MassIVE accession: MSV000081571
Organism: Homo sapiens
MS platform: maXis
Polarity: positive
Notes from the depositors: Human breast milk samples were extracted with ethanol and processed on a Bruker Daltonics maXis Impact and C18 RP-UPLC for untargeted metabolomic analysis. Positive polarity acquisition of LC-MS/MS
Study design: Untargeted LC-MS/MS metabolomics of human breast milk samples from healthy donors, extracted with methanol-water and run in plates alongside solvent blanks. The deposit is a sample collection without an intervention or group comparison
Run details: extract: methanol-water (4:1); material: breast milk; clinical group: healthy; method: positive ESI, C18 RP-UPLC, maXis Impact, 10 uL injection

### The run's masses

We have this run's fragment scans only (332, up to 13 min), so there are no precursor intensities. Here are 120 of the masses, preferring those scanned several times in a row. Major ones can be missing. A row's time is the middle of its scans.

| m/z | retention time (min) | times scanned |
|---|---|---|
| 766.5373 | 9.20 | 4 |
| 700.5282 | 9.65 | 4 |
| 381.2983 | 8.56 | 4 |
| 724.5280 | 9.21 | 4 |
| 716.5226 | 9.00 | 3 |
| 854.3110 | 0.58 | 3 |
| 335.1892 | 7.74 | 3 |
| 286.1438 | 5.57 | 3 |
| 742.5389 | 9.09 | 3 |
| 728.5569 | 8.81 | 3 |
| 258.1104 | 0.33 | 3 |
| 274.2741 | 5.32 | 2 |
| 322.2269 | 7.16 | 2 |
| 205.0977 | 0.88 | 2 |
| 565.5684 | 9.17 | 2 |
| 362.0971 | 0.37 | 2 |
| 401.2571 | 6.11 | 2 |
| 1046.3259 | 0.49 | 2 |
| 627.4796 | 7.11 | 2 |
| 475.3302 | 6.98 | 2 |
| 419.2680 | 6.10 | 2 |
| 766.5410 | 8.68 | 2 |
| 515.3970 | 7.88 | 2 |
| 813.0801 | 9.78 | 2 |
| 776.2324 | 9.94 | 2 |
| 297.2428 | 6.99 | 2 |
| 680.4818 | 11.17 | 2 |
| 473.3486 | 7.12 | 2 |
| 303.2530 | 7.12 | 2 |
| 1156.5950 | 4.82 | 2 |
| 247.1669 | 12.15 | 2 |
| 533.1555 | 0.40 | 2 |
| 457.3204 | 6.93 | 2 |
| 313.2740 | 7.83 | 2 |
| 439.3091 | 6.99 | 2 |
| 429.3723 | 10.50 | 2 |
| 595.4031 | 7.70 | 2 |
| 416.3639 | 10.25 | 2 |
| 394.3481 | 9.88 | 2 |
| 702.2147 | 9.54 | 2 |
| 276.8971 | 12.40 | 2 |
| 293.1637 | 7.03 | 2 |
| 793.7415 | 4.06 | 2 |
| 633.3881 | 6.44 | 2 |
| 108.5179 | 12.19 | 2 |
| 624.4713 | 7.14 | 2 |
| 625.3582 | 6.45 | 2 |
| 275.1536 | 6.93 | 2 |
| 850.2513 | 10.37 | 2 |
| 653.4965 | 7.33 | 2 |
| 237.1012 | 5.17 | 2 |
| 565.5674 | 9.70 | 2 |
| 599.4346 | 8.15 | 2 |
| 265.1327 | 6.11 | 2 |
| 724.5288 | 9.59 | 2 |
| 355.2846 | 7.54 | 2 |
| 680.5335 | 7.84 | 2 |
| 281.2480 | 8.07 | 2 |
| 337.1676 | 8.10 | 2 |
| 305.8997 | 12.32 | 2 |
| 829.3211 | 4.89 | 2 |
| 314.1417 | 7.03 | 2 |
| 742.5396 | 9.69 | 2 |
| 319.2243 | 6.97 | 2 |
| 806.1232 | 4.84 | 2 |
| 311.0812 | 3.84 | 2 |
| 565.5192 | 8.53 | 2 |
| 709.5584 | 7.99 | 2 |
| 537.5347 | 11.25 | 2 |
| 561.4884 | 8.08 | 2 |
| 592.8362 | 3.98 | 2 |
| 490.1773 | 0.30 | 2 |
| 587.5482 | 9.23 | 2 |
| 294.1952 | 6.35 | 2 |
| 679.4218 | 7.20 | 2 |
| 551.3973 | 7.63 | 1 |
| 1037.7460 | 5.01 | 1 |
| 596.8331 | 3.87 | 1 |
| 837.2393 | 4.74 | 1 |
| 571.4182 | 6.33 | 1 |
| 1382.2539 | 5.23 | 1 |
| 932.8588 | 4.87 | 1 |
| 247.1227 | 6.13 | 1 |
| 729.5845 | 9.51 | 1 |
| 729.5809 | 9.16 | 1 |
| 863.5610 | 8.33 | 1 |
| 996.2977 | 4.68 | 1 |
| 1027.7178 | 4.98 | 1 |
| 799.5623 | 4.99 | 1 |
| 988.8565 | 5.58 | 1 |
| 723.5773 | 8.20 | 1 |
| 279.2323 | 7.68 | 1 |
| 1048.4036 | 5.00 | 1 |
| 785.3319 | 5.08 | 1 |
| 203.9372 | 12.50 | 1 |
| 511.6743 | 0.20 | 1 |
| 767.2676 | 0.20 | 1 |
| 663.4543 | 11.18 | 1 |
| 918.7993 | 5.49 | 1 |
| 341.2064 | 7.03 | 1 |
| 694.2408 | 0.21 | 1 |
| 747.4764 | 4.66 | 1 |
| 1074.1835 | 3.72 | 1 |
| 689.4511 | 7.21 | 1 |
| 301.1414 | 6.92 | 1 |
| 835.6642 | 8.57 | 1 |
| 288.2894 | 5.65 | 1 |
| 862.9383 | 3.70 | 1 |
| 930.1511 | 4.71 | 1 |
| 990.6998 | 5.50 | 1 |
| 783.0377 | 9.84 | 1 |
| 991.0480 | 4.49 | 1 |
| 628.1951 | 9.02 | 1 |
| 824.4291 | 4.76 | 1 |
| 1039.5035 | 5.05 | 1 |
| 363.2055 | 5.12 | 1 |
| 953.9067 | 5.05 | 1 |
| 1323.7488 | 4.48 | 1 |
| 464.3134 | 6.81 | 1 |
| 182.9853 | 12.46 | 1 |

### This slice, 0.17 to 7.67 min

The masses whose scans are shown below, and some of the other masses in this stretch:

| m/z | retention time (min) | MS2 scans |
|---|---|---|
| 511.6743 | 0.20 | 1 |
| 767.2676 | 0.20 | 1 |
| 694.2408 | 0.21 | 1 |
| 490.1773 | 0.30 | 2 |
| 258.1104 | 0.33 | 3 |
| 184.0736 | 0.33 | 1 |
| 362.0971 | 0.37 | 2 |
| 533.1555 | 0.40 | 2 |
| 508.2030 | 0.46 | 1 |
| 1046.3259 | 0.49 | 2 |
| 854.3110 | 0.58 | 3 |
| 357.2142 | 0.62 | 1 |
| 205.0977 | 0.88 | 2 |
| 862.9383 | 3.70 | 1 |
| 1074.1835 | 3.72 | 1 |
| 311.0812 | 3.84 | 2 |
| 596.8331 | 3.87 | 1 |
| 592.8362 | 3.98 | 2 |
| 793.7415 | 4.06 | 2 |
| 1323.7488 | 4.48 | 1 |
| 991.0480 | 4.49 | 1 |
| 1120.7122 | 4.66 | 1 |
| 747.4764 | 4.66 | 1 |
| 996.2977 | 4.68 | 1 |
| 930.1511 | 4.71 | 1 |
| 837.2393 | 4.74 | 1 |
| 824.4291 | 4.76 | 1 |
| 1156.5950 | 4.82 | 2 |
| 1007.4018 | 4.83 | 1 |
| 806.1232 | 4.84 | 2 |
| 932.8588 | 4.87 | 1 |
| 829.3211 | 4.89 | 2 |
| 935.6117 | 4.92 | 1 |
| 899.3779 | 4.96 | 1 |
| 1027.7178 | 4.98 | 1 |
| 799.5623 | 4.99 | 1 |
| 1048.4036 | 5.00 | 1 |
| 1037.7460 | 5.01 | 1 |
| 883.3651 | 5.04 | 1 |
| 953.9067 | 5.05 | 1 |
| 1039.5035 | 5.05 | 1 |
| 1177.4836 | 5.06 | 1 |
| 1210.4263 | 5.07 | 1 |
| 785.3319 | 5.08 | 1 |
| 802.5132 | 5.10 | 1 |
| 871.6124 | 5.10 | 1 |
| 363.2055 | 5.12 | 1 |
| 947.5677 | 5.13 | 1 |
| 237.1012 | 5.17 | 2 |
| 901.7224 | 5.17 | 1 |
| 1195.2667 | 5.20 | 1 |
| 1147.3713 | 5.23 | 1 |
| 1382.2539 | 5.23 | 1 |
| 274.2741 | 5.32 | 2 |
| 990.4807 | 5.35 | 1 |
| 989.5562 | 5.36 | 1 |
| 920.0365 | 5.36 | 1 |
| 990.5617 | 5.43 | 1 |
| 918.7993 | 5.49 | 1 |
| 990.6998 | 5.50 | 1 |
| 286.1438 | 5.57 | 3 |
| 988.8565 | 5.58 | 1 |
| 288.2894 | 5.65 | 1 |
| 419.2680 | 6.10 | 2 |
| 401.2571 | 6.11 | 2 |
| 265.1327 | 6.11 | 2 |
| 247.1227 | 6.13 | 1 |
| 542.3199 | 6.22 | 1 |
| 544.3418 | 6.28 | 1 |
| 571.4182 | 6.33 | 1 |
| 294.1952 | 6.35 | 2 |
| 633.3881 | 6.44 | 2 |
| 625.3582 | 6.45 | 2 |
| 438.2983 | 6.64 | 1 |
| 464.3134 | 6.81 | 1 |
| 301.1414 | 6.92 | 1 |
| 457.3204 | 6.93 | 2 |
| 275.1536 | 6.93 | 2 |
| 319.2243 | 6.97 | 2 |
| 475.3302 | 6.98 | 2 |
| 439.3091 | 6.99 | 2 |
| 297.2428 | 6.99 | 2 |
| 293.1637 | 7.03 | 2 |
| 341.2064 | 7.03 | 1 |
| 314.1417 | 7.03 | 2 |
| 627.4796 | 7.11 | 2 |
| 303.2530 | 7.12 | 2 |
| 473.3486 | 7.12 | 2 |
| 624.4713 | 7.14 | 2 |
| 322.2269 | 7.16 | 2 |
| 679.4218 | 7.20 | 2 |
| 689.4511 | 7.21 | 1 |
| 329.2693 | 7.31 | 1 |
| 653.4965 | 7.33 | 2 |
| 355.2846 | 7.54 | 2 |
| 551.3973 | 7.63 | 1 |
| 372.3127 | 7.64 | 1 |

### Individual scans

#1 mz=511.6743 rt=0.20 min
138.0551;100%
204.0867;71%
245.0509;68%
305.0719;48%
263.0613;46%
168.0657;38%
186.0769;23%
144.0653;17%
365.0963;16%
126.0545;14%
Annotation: Fragments with one fitting formula: 168.0657 C8H10NO3+, 144.0653 C6H10NO3+, 138.0551 C7H8NO2+.

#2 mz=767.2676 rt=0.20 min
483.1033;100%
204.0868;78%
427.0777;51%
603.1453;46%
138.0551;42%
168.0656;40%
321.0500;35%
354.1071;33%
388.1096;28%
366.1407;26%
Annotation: Fragments with one fitting formula: 168.0656 C8H10NO3+, 138.0551 C7H8NO2+.

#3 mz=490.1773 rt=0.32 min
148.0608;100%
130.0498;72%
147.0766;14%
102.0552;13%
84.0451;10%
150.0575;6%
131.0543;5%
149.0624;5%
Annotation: Probably not a sample metabolite as such: magnesium adduct ion, MgC17H30N4O11+. Confidence 0.56.

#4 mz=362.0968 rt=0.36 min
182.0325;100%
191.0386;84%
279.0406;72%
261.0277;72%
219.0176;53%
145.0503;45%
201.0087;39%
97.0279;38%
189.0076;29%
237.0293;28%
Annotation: Precursor loses C6H12O6 to 182.0325.

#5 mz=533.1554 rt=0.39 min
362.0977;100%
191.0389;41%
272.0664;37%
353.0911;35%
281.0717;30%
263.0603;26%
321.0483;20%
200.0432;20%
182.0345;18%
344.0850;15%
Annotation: Tentative formulas, best first: C20H29N4O11S+, score 0.13. Precursor loses C6H12O6 to 353.0911.

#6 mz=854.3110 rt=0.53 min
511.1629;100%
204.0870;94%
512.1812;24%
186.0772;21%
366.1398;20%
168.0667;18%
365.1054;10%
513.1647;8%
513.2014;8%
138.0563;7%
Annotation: [M+H]+ of C32H55NO25; probably Glycan LNFP I, CC(=O)NC1C(OC2C(O)C(CO)OC(OC3C(CO)OC(O)C(O)C3O)C2O)OC(CO)C(O)C1OC1OC(CO)C(O)C(O)C1OC1OC(C)C(O)C(O)C1O or a near isomer. Confidence 0.84. Likely class: Organooxygen compounds. This scan alone may not settle the call.
Candidates for C32H55NO25 [M+H]+, with the chance of each: CC(=O)NC1C(OC2C(CO)OC(OC3C(CO)OC(O)C(O)C3O)C(O)C2O)OC(CO)C(OC2OC(CO)C(O)C(O)C2O)C1OC1OC(C)C(O)C(O)C1O, p=0.04; Glycan LNFP III, CC(=O)NC1C(OC2C(O)C(CO)OC(OC3C(CO)OC(O)C(O)C3O)C2O)OC(CO)C(OC2OC(CO)C(O)C(O)C2O)C1OC1OC(C)C(O)C(O)C1O, p=0.04; Glycan LNFP I, CC(=O)NC1C(OC2C(O)C(CO)OC(OC3C(CO)OC(O)C(O)C3O)C2O)OC(CO)C(O)C1OC1OC(CO)C(O)C(O)C1OC1OC(C)C(O)C(O)C1O, p=0.04; Lacto-N-fucopentaose-2, CC(=O)NC1C(OC2C(O)C(CO)OC(OC(C(O)CO)C(O)C(O)C=O)C2O)OC(CO)C(OC2OC(C)C(O)C(O)C2O)C1OC1OC(CO)C(O)C(O)C1O, p=0.04; CC(=O)NC1C(OC2C(O)C(CO)OC(OC3C(CO)OC(O)C(O)C3O)C2O)OC(CO)C(OC2OC(C)C(O)C(O)C2O)C1OC1OC(CO)C(O)C(O)C1O, p=0.03; not listed, p=0.81
Peak formulas, by exact mass: 513.2014 = C17H37O17+; 512.1812 = C16H34NO17+; 511.1629 = C20H31O15+; 366.1398 = C14H24NO10+; 204.0870 = C8H14NO5+

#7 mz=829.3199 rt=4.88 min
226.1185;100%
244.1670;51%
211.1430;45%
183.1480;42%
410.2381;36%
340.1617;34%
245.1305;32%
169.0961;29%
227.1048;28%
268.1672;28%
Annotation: Unassigned.

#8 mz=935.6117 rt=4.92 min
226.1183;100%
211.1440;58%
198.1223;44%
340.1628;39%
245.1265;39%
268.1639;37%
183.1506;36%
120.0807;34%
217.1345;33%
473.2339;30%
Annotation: Fragments with one fitting formula: 120.0807 C8H10N+. Commonly read as 120.0807 (phenylalanine immonium), though other structures fit.

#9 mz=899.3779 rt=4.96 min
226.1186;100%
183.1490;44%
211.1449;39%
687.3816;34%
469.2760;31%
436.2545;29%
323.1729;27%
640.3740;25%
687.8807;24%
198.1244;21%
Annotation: No confident match or formula.

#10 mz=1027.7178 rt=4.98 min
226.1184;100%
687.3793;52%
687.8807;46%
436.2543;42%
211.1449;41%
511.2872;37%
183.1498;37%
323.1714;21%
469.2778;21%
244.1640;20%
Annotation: No annotation.

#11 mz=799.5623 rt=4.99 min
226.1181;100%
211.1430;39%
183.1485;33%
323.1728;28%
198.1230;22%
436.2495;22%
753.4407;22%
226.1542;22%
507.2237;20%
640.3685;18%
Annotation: Unassigned.

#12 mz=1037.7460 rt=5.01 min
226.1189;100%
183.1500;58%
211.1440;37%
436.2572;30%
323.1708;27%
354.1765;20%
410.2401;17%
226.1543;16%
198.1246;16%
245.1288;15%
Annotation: Not annotated.

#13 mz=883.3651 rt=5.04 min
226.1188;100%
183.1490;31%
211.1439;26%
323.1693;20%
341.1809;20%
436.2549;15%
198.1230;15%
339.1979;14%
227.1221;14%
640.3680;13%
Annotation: Not annotated.

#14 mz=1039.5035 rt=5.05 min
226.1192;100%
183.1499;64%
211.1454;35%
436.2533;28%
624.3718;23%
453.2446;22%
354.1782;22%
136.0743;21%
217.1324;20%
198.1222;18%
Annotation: Unknown.

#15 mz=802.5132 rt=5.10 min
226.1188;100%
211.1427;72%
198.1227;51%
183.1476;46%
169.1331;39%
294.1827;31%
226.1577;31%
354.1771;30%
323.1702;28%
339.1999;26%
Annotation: No confident match or formula.

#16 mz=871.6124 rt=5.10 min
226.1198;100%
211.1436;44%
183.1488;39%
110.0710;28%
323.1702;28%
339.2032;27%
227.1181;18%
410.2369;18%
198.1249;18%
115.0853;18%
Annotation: Fragments with one fitting formula: 110.0710 C5H8N3+. Commonly read as 110.0710 (histidine immonium), though other structures fit.

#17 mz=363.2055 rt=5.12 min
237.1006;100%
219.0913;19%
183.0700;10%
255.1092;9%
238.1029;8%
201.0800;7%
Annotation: Tentative formulas, best first: C15H31N4O4S+, score 0.11.

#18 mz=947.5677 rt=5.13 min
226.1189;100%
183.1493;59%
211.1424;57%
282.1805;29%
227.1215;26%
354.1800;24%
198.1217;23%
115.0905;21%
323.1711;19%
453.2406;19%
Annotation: No confident match or formula.

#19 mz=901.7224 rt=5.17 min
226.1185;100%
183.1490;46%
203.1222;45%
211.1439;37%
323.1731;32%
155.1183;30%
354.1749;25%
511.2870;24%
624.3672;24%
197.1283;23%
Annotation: Fragments with one fitting formula: 155.1183 C8H15N2O+.

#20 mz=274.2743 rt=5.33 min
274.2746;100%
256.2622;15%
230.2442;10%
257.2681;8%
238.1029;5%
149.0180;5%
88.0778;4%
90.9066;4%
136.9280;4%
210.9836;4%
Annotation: Ion formula C16H36NO2+; adduct and structure open.

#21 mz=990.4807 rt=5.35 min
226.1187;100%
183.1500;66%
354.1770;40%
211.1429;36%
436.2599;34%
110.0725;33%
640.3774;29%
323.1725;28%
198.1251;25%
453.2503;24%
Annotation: Not annotated.

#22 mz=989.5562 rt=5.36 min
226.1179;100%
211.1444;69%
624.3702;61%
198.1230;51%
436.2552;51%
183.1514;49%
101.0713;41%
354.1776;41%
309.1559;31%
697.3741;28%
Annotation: Fragments with one fitting formula: 101.0713 C4H9N2O+.

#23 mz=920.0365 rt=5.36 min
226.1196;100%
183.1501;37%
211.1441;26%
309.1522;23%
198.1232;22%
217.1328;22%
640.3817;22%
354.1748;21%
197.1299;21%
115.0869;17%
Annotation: Fragments with one fitting formula: 115.0869 C5H11N2O+.

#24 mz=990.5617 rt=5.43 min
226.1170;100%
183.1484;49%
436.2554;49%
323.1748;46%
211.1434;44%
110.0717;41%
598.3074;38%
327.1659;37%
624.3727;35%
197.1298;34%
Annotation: Unassigned.

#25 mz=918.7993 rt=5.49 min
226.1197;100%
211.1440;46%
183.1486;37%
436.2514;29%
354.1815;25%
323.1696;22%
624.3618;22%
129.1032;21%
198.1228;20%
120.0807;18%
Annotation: Fragments with one fitting formula: 120.0807 C8H10N+. Commonly read as 120.0807 (phenylalanine immonium), though other structures fit.

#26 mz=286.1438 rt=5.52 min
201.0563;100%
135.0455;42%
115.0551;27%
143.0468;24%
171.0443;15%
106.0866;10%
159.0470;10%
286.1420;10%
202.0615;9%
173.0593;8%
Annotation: Ion formula C17H20NO3+; adduct and structure open. This scan alone may not settle the call.

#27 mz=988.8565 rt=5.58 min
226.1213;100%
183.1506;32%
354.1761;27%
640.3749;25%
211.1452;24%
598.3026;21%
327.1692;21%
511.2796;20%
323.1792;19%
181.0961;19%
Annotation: Unknown.

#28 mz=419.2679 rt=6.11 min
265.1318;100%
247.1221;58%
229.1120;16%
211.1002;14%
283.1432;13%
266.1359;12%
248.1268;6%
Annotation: Tentative formulas, best first: C19H39N4O4S+, score 0.29.

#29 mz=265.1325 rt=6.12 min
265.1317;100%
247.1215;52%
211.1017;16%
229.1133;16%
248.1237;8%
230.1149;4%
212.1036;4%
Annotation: Precursor loses H2O to 247.1215, 3 H2O to 211.1017.

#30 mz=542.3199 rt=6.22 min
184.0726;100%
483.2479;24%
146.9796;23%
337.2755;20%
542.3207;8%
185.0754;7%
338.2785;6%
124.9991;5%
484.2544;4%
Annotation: Best ion formula, uncertain: C26H50NNaO7P+. Confidence 0.87. Likely class: Glycerophospholipids.
Peak formulas, by exact mass: 542.3207 = precursor; 483.2479 = C23H41NaO7P+ loss of C3H9N

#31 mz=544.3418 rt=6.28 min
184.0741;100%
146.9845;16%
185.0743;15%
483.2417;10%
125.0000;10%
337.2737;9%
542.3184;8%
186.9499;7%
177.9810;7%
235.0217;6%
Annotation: A weak lead: LPC 20:4, C28H50NO7P, [M+H]+. This scan alone may not settle the call. Confidence 0.51.
Peak formulas, by exact mass: 337.2737 = C21H37O3+; 184.0741 = C5H15NO4P+; 146.9845 = C4H4O4P+; 125.0000 = C2H6O4P+

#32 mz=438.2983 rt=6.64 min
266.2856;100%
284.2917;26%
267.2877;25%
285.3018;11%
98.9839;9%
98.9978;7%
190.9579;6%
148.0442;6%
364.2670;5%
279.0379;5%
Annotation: Likely the lipid LPE O-16:1 (C21H44NO6P, [M+H]+). This scan alone may not settle the call. Confidence 0.71.
Peak formulas, by exact mass: 266.2856 = C18H36N+; 98.9839 = H4O4P+

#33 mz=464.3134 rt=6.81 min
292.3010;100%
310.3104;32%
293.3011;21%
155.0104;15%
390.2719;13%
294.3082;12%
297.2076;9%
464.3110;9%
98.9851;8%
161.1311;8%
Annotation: A weak lead: LPE O-18:2, C23H46NO6P, [M+H]+. This scan alone may not settle the call. Confidence 0.55.
Peak formulas, by exact mass: 464.3110 = precursor; 310.3104 = C20H40NO+; 292.3010 = C20H38N+; 155.0104 = C3H8O5P+; 98.9851 = H4O4P+

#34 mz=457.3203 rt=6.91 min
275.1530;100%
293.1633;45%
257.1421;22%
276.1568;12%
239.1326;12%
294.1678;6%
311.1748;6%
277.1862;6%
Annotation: Tentative formulas, best first: C23H45N4O3S+, score 0.09.

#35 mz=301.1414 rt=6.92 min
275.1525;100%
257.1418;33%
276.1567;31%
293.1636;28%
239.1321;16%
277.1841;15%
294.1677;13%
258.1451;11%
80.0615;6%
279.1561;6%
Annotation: Ion formula C16H22NaO4+; adduct and structure open. Another ion of the same compound would help confirm this. Much of the strong signal is not assigned to this ion.

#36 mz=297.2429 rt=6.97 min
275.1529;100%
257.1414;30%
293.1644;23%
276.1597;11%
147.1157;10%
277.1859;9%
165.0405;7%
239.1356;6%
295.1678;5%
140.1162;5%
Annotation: Ion formula C18H33O3+; adduct and structure open. This scan alone may not settle the call. Much of the strong signal is not assigned to this ion.

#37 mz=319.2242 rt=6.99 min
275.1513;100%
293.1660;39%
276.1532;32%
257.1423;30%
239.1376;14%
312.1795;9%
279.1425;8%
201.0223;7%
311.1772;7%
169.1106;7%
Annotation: Ion formula C18H32NaO3+; adduct and structure open. Another ion of the same compound would help confirm this. Much of the strong signal is not assigned to this ion.

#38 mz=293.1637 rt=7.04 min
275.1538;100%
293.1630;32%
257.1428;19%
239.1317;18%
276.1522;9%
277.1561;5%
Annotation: Tentative formulas, best first: C19H21N2O+, score 0.92. If right, neutral C19H20N2O, [M+H]+. Precursor loses H2O to 275.1538.

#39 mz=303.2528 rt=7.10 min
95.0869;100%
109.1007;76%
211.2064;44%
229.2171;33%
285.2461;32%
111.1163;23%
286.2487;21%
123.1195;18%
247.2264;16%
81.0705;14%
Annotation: Ion formula C17H35O4+; adduct and structure open. This scan alone may not settle the call. Confidence 0.97.
Peak formulas, by exact mass: 247.2264 = C14H31O3+ loss of C3H4O; 229.2171 = C14H29O2+ loss of C3H6O2; 211.2064 = C14H27O+ loss of C3H8O3; 111.1163 = C8H15+; 109.1007 = C8H13+; 81.0705 = C6H9+

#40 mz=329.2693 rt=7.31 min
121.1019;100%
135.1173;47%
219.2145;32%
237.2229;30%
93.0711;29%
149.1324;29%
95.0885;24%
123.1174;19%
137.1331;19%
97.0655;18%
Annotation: Likely formula C19H36O4 ([M+H]+, ion C19H37O4+). This scan alone may not settle the call. Confidence 0.82.
Peak formulas, by exact mass: 149.1324 = C11H17+; 137.1331 = C10H17+; 135.1173 = C10H15+; 123.1174 = C9H15+; 121.1019 = C9H13+; 97.0655 = C6H9O+

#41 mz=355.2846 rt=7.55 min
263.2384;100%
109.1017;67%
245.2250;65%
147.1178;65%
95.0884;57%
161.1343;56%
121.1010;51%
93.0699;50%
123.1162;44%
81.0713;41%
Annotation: Ion formula C21H39O4+; adduct and structure open. This scan alone may not settle the call.

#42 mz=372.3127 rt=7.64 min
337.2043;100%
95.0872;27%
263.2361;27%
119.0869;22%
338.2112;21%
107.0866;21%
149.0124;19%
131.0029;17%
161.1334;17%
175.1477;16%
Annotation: Best ion formula, uncertain: C21H42NO4+. This scan alone may not settle the call. Much of the strong signal is not assigned to this ion.

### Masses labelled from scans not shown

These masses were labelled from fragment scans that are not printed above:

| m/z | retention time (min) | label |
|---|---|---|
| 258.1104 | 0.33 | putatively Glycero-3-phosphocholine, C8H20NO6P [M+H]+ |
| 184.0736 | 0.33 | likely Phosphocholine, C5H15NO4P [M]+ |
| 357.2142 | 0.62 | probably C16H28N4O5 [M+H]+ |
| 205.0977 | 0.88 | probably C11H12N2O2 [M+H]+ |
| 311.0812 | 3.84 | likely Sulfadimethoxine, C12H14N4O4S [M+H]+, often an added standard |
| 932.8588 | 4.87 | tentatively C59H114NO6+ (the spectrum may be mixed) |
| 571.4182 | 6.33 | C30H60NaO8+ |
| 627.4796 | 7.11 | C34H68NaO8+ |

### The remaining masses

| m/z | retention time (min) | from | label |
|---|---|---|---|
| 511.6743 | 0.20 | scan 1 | unknown |
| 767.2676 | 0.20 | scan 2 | unknown |
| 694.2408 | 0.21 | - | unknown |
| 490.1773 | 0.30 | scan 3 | probably a magnesium adduct ion |
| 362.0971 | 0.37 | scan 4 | unknown |
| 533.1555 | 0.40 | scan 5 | unknown |
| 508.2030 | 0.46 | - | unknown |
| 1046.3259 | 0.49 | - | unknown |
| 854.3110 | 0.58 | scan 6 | likely Glycan LNFP I or an isomer, C32H55NO25 [M+H]+ |
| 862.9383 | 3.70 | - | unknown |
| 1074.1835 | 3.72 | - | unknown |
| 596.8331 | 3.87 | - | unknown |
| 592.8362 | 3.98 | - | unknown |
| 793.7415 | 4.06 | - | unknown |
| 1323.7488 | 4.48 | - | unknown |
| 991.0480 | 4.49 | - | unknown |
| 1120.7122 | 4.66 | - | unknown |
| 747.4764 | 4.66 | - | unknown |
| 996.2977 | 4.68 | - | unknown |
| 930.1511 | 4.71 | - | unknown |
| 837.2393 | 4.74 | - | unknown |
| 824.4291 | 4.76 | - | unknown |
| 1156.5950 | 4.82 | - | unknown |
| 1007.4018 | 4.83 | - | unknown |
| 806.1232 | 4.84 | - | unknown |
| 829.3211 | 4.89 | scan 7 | unknown |
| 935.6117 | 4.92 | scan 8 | unknown |
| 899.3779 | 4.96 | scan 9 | unknown |
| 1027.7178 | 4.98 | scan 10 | unknown |
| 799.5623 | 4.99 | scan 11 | unknown |
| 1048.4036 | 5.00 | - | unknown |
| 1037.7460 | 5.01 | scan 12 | unknown |
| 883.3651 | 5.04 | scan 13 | unknown |
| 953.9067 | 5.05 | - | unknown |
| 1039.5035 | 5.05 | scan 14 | unknown |
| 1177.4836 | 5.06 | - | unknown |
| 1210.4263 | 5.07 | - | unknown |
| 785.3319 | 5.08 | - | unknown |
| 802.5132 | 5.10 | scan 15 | unknown |
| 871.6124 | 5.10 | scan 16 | unknown |
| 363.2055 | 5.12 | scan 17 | unknown |
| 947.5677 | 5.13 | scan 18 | unknown |
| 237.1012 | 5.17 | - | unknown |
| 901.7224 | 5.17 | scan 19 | unknown |
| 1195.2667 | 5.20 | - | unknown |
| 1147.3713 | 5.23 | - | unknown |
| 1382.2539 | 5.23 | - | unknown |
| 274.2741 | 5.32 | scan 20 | probably C16H36NO2+ |
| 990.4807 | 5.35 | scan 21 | unknown |
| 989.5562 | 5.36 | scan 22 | unknown |
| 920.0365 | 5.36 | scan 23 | unknown |
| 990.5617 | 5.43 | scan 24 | unknown |
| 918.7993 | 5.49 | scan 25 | unknown |
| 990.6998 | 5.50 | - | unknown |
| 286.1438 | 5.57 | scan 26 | probably C17H20NO3+ |
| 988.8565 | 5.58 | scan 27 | unknown |
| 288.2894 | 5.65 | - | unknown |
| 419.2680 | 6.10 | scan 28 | unknown |
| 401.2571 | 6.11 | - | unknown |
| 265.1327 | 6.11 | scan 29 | unknown |
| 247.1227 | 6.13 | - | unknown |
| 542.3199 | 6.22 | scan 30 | tentatively C26H50NNaO7P+ |
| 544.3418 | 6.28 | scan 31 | tentatively LPC 20:4, C28H50NO7P [M+H]+ |
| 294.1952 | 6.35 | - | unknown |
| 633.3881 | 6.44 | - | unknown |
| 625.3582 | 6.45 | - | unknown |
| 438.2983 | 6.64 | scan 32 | likely LPE O-16:1, C21H44NO6P [M+H]+ |
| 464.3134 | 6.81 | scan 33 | tentatively LPE O-18:2, C23H46NO6P [M+H]+ |
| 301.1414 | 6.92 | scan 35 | probably C16H22NaO4+ (the spectrum may be mixed) |
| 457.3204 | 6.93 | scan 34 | unknown |
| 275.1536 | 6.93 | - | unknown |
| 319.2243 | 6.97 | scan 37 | probably C18H32NaO3+ (the spectrum may be mixed) |
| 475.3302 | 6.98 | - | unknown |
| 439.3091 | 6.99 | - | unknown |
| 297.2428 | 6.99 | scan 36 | probably C18H33O3+ (the spectrum may be mixed) |
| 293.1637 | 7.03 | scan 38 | unknown |
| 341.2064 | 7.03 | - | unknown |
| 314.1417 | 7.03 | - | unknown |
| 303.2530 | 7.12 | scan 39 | probably C17H35O4+ |
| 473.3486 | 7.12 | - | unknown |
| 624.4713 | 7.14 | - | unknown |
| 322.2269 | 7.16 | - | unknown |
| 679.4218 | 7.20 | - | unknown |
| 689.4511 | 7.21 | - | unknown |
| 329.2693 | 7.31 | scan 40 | probably C19H36O4 [M+H]+ |
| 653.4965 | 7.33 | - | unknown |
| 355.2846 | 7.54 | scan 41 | probably C21H39O4+ |
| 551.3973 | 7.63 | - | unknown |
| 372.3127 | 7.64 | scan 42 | tentatively C21H42NO4+ (the spectrum may be mixed) |